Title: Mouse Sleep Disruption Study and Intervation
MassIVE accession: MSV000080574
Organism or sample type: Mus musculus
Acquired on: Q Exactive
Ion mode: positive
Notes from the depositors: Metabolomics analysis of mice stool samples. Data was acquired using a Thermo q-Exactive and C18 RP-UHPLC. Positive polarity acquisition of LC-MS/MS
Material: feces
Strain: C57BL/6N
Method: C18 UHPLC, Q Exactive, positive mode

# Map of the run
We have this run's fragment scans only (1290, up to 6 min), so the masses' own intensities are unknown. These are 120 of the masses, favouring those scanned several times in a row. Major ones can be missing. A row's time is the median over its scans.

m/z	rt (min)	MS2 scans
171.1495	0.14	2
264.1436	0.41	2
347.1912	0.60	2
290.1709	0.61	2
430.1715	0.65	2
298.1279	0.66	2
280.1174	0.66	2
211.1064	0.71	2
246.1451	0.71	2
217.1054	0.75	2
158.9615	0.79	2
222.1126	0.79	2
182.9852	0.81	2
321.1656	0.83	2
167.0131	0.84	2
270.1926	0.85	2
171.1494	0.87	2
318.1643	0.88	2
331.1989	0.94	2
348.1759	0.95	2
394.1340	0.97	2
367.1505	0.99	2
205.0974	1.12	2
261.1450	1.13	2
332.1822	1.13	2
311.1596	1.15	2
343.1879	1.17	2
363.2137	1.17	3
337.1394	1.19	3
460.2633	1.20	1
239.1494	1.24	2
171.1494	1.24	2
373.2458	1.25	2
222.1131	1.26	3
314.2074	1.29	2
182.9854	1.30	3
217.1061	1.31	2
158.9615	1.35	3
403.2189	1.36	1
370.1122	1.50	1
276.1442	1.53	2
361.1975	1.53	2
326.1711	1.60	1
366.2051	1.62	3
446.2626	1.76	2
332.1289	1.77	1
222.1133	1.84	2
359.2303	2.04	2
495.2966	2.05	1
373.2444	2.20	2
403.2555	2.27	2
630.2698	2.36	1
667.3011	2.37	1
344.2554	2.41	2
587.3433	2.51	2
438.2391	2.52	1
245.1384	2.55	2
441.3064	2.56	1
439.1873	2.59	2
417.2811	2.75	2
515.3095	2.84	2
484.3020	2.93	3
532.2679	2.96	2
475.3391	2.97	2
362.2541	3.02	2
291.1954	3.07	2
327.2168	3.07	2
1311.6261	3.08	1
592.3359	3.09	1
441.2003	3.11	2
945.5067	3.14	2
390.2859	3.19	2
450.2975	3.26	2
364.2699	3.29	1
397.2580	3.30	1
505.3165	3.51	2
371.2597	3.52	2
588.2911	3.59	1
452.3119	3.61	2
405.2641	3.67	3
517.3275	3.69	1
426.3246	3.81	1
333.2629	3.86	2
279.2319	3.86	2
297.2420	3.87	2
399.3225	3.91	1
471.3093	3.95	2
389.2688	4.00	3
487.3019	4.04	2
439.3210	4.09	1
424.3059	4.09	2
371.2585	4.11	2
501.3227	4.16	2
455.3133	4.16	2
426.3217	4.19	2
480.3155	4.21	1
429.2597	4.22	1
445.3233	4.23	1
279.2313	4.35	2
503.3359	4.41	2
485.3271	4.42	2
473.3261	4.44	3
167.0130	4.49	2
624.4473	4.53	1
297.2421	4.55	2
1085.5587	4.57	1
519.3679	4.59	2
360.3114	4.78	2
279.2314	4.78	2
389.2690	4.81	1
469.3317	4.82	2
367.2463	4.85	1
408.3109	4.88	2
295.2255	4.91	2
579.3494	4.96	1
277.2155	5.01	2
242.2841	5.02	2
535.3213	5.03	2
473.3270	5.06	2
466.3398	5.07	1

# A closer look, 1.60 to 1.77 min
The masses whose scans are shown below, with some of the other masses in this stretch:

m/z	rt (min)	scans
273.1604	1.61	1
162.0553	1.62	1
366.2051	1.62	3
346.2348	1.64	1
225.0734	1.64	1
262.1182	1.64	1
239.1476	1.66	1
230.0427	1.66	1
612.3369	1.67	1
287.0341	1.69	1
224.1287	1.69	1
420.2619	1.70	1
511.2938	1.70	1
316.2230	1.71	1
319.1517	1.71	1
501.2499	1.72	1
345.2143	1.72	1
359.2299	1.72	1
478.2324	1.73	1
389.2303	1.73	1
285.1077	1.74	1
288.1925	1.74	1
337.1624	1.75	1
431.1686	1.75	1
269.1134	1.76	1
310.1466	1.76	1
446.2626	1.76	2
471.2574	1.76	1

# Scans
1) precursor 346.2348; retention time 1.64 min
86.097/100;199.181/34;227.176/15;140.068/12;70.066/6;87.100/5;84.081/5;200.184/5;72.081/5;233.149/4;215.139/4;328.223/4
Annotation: [M+H]+ of C16H31N3O5; a weak lead is Leu-Leu-Thr, CC(C)CC(N)C(=O)NC(CC(C)C)C(=O)NC(C(=O)O)C(C)O or something close to it. Estimated probability 0.51.
Peak assignments: 70.066 C4H8N+ | 72.081 C4H10N+ | 84.081 C5H10N+ | 86.097 C5H12N+ | 199.181 C11H23N2O+ | 215.139 C10H19N2O3+ | 227.176 C12H23N2O2+ | 233.149 C10H21N2O4+ | 328.223 C16H30N3O4+ (loss of H2O)

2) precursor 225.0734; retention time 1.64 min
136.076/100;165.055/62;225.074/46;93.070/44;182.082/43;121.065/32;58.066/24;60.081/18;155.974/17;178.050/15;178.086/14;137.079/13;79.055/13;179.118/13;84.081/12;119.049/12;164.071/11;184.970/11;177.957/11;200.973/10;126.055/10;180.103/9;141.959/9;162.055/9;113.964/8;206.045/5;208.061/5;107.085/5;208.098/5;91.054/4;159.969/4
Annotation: Fragments with one fitting formula: 93.070 C7H9+, 79.055 C6H7+, 60.081 C3H10N+, 58.066 C3H8N+.

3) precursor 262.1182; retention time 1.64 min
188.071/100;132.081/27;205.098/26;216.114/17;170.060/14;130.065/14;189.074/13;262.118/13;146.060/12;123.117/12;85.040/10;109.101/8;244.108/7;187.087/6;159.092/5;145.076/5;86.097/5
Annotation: [M+H]+ of C13H15N3O3; a weak lead is Glycyl-tryptophan, NCC(=O)NC(Cc1c[nH]c2ccccc12)C(=O)O or something close to it. Estimated probability 0.66. Class: Carboxylic acids and derivatives.
Peak assignments: 85.040 C3H5N2O+ | 86.097 C5H12N+ | 109.101 C8H13+ | 130.065 C9H8N+ | 132.081 C9H10N+ | 145.076 C9H9N2+ | 146.060 C9H8NO+ | 159.092 C10H11N2+ | 170.060 C11H8NO+ (loss of C2H8N2O2) | 187.087 C11H11N2O+ (loss of C2H5NO2) | 188.071 C11H10NO2+ (loss of C2H6N2O) | 205.098 C11H13N2O2+ (loss of C2H3NO) | 216.114 C12H14N3O+ (loss of CH2O2) | 244.108 C13H14N3O2+ (loss of H2O) | 262.118 C13H16N3O3+ precursor

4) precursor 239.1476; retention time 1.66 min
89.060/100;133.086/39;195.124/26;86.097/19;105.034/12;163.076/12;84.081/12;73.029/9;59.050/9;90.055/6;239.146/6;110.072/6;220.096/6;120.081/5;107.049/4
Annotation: Fragments with one fitting formula: 133.086 C6H13O3+, 90.055 C3H8NO2+, 89.060 C4H9O2+, 86.097 C5H12N+, 84.081 C5H10N+, 59.050 C3H7O+. Commonly read as 133.086 (polyethylene glycol unit), 89.060 (polyethylene glycol unit), 86.097 (leucine or isoleucine immonium), though other structures fit.

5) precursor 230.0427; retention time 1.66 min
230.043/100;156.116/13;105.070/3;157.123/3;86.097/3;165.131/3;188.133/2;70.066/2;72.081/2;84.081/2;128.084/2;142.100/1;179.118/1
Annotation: Tentative composition C10H9NNaO4+. This ion alone may not settle the call.

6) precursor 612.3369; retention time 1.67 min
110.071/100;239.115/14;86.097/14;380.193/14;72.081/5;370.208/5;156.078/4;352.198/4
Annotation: Fragments with one fitting formula: 86.097 C5H12N+, 72.081 C4H10N+.

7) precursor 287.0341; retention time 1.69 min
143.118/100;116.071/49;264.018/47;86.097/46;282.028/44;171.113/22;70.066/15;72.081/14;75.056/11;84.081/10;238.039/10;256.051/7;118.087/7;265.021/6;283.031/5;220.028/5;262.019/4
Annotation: Fragments with one fitting formula: 86.097 C5H12N+, 84.081 C5H10N+, 75.056 C2H7N2O+, 72.081 C4H10N+, 70.066 C4H8N+. Commonly read as 86.097 (leucine or isoleucine immonium), 70.066 (proline immonium), though other structures fit.

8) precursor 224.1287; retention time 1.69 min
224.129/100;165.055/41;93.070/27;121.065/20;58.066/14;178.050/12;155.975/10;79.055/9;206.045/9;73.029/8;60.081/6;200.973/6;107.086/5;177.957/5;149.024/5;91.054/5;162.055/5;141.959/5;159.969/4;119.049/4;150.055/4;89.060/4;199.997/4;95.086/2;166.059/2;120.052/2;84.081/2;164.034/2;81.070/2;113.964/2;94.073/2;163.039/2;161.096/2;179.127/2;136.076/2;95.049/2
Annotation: The ion is C12H18NO3+. Estimated probability 1.00.
Peak assignments: 58.066 C3H8N+ | 60.081 C3H10N+ | 73.029 C3H5O2+ | 79.055 C6H7+ | 81.070 C6H9+ | 84.081 C5H10N+ | 91.054 C7H7+ | 93.070 C7H9+ | 95.049 C6H7O+ | 95.086 C7H11+ | 107.086 C8H11+ | 119.049 C8H7O+ | 121.065 C8H9O+ | 136.076 C8H10NO+ (loss of C4H8O2) | 150.055 C8H8NO2+ (loss of C4H10O) | 161.096 C11H13O+ (loss of CH5NO2) | 162.055 C9H8NO2+ | 165.055 C9H9O3+ (loss of C3H9N) | 224.129 C12H18NO3+ precursor

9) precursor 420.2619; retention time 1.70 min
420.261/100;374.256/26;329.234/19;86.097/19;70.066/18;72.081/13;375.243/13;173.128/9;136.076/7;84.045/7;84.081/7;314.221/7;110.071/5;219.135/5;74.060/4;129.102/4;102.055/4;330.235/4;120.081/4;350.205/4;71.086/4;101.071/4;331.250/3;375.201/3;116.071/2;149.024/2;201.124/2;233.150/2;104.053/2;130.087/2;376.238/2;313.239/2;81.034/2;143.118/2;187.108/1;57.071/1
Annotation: Neutral losses: CH2O2 to 374.256. Fragments with one fitting formula: 136.076 C8H10NO+, 130.087 C6H12NO2+, 120.081 C8H10N+, 116.071 C5H10NO2+, 102.055 C4H8NO2+, 101.071 C4H9N2O+, 86.097 C5H12N+, 84.081 C5H10N+, 84.045 C4H6NO+, 81.034 C5H5O+, 74.060 C3H8NO+, 72.081 C4H10N+, 71.086 C5H11+, 70.066 C4H8N+, 57.071 C4H9+. Commonly read as 136.076 (tyrosine immonium), 86.097 (leucine or isoleucine immonium), 84.081 (lysine or pipecolate immonium), though other structures fit.

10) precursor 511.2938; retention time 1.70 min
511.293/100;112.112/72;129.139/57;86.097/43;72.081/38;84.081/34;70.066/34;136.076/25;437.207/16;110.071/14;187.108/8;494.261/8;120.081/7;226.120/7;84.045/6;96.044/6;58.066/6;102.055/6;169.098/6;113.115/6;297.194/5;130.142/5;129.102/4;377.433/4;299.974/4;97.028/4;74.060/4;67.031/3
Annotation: Tentative composition C28H39N4O5+. Estimated probability 0.66.
Peak assignments: 58.066 C3H8N+ | 70.066 C4H8N+ | 72.081 C4H10N+ | 74.060 C3H8NO+ | 84.045 C4H6NO+ | 84.081 C5H10N+ | 86.097 C5H12N+ | 96.044 C5H6NO+ | 97.028 C5H5O2+ | 102.055 C4H8NO2+ | 110.071 C5H8N3+ | 112.112 C7H14N+ | 120.081 C8H10N+ | 129.102 C6H13N2O+ | 129.139 C7H17N2+ | 136.076 C8H10NO+ | 169.098 C8H13N2O2+ | 187.108 C8H15N2O3+ | 226.120 C10H16N3O3+ | 437.207 C25H29N2O5+ (loss of C3H10N2) | 511.293 C28H39N4O5+ precursor

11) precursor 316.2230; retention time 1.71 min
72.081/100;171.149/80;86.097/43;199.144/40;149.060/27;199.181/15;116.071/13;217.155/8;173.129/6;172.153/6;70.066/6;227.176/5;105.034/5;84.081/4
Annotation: [M+H]+ of C15H29N3O4; probably CC(C)C(N)C(=O)NC(C(=O)NC(C(=O)O)C(C)C)C(C)C or a near isomer. Estimated probability 0.70. Class: Polypeptides.
Peak assignments: 70.066 C4H8N+ | 72.081 C4H10N+ | 84.081 C5H10N+ | 86.097 C5H12N+ | 105.034 C7H5O+ | 116.071 C5H10NO2+ | 149.060 C9H9O2+ | 171.149 C9H19N2O+ | 173.129 C8H17N2O2+ | 199.144 C10H19N2O2+ | 199.181 C11H23N2O+ | 217.155 C10H21N2O3+ (loss of C5H9NO) | 227.176 C12H23N2O2+ (loss of C3H7NO2)

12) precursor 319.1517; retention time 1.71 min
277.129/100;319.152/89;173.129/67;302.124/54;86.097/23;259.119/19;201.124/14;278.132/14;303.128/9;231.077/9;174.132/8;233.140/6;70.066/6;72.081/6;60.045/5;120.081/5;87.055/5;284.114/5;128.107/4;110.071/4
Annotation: Tentative composition C14H19N6O3+. This scan alone may not settle the call. Estimated probability 0.72.
Peak assignments: 60.045 C2H6NO+ | 70.066 C4H8N+ | 72.081 C4H10N+ | 86.097 C5H12N+ | 87.055 C3H7N2O+ | 110.071 C5H8N3+ | 120.081 C8H10N+ | 128.107 C7H14NO+ | 231.077 C12H11N2O3+ (loss of C2H8N4) | 233.140 C12H17N4O+ (loss of C2H2N2O2) | 259.119 C13H15N4O2+ (loss of CH4N2O) | 277.129 C13H17N4O3+ (loss of CH2N2) | 284.114 C14H14N5O2+ (loss of H2O + NH3) | 302.124 C14H16N5O3+ (loss of NH3) | 319.152 C14H19N6O3+ precursor

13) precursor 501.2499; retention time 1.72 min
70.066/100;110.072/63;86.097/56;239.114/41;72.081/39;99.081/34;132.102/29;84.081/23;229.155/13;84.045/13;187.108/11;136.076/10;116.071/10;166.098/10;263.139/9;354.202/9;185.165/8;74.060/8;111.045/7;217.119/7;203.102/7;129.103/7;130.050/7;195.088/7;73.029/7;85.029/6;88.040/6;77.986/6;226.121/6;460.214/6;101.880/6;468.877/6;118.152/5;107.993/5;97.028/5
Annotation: Fragments with one fitting formula: 136.076 C8H10NO+, 130.050 C5H8NO3+, 129.103 C6H13N2O+, 116.071 C5H10NO2+, 111.045 C6H7O2+, 99.081 C6H11O+, 88.040 C3H6NO2+, 86.097 C5H12N+, 85.029 C4H5O2+, 84.081 C5H10N+, 84.045 C4H6NO+, 74.060 C3H8NO+, 73.029 C3H5O2+, 72.081 C4H10N+, 70.066 C4H8N+. Commonly read as 86.097 (leucine or isoleucine immonium), 84.081 (lysine or pipecolate immonium), 70.066 (proline immonium), though other structures fit.

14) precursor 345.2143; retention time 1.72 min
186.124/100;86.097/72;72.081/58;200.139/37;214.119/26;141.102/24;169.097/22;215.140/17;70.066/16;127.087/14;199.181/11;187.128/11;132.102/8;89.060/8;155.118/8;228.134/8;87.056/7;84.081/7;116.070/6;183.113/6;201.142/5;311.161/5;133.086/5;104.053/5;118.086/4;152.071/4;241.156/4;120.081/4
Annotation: C15H29N4O5+; most likely C15H28N4O5 as [M+H]+. No structure assigned. Estimated probability 0.97.
Peak assignments: 70.066 C4H8N+ | 72.081 C4H10N+ | 84.081 C5H10N+ | 86.097 C5H12N+ | 87.056 C3H7N2O+ | 89.060 C4H9O2+ | 116.070 C5H10NO2+ | 118.086 C5H12NO2+ | 120.081 C8H10N+ | 127.087 C6H11N2O+ | 132.102 C6H14NO2+ | 133.086 C6H13O3+ | 141.102 C7H13N2O+ | 152.071 C8H10NO2+ | 155.118 C8H15N2O+ | 169.097 C8H13N2O2+ | 183.113 C9H15N2O2+ | 186.124 C8H16N3O2+ | 199.181 C11H23N2O+ | 200.139 C9H18N3O2+ | 214.119 C9H16N3O3+ | 215.140 C10H19N2O3+ | 228.134 C10H18N3O3+ | 241.156 C12H21N2O3+

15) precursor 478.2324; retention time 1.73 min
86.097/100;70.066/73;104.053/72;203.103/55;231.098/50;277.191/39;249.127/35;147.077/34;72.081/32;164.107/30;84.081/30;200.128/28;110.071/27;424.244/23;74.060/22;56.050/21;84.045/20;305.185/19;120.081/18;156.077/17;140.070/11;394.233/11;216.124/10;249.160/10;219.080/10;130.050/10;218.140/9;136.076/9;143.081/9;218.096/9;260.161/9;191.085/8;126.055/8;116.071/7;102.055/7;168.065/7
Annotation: C19H36N5O7S+; most likely C19H35N5O7S as [M+H]+. No structure assigned. This scan alone may not settle the call. Estimated probability 0.88.
Peak assignments: 56.050 C3H6N+ | 70.066 C4H8N+ | 72.081 C4H10N+ | 74.060 C3H8NO+ | 84.045 C4H6NO+ | 84.081 C5H10N+ | 86.097 C5H12N+ | 102.055 C4H8NO2+ | 104.053 C4H10NS+ | 110.071 C5H8N3+ | 116.071 C5H10NO2+ | 120.081 C8H10N+ | 126.055 C6H8NO2+ | 130.050 C5H8NO3+ | 136.076 C8H10NO+ | 140.070 C7H10NO2+ | 143.081 C6H11N2O2+ | 147.077 C5H11N2O3+ | 156.077 C6H10N3O2+ | 164.107 C10H14NO+ | 200.128 C10H18NO3+ | 203.103 C8H15N2O4+ | 231.098 C9H15N2O5+ | 249.160 C14H21N2O2+ | 260.161 C11H22N3O4+ | 277.191 C16H25N2O2+ | 305.185 C17H25N2O3+

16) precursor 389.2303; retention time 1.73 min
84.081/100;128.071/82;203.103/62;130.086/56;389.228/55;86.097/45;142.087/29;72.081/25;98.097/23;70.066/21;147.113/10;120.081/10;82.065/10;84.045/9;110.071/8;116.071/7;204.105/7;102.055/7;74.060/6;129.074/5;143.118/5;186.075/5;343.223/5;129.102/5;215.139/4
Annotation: C18H33N2O7+; most likely C18H32N2O7 as [M+H]+. No structure assigned. Estimated probability 0.94. Class: Carboxylic acids and derivatives.
Peak assignments: 70.066 C4H8N+ | 72.081 C4H10N+ | 74.060 C3H8NO+ | 82.065 C5H8N+ | 84.045 C4H6NO+ | 84.081 C5H10N+ | 86.097 C5H12N+ | 98.097 C6H12N+ | 102.055 C4H8NO2+ | 116.071 C5H10NO2+ | 120.081 C8H10N+ | 128.071 C6H10NO2+ | 129.102 C6H13N2O+ | 130.086 C6H12NO2+ | 142.087 C7H12NO2+ | 143.118 C7H15N2O+ | 147.113 C6H15N2O2+ | 186.075 C8H12NO4+ | 203.103 C8H15N2O4+ | 215.139 C10H19N2O3+ | 343.223 C17H31N2O5+ (loss of CH2O2) | 389.228 C18H33N2O7+ precursor

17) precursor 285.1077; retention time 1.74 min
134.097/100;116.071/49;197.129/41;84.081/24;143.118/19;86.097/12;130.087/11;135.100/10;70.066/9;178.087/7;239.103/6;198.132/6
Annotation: C12H17N2O6+ fits the precursor's mass; [M+H]+ of C12H16N2O6. Structure not assigned.
Peak assignments: 70.066 C4H8N+ | 84.081 C5H10N+ | 86.097 C5H12N+ | 116.071 C5H10NO2+ | 130.087 C6H12NO2+ | 134.097 C9H12N+ | 178.087 C10H12NO2+ | 197.129 C10H17N2O2+ (loss of C2O4) | 239.103 C11H15N2O4+ (loss of CH2O2)

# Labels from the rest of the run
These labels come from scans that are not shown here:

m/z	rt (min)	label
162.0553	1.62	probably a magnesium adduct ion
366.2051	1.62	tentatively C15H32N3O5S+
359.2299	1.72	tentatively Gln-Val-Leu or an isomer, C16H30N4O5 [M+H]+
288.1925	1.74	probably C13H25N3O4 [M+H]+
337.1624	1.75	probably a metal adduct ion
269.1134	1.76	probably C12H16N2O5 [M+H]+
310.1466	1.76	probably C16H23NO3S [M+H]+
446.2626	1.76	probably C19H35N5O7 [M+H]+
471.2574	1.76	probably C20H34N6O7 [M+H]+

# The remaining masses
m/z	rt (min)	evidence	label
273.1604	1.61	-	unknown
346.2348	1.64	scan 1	tentatively Leu-Leu-Thr or an isomer, C16H31N3O5 [M+H]+
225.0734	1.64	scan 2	unknown
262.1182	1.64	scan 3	tentatively Glycyl-tryptophan or an isomer, C13H15N3O3 [M+H]+
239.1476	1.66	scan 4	unknown
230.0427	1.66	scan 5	tentatively C10H9NNaO4+
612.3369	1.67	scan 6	unknown
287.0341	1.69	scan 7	unknown
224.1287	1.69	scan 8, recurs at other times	C12H18NO3+ (perhaps background, or a peak's tail)
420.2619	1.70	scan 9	unknown
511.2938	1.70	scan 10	tentatively C28H39N4O5+
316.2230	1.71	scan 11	likely CC(C)C(N)C(=O)NC(C(=O)NC(C(=O)O)C(C)C)C(C)C or an isomer, C15H29N3O4 [M+H]+
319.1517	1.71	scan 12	tentatively C14H19N6O3+
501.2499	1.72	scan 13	unknown
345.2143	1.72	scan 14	probably C15H28N4O5 [M+H]+
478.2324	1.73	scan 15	probably C19H35N5O7S [M+H]+
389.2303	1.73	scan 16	probably C18H32N2O7 [M+H]+
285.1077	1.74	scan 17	probably C12H16N2O6 [M+H]+
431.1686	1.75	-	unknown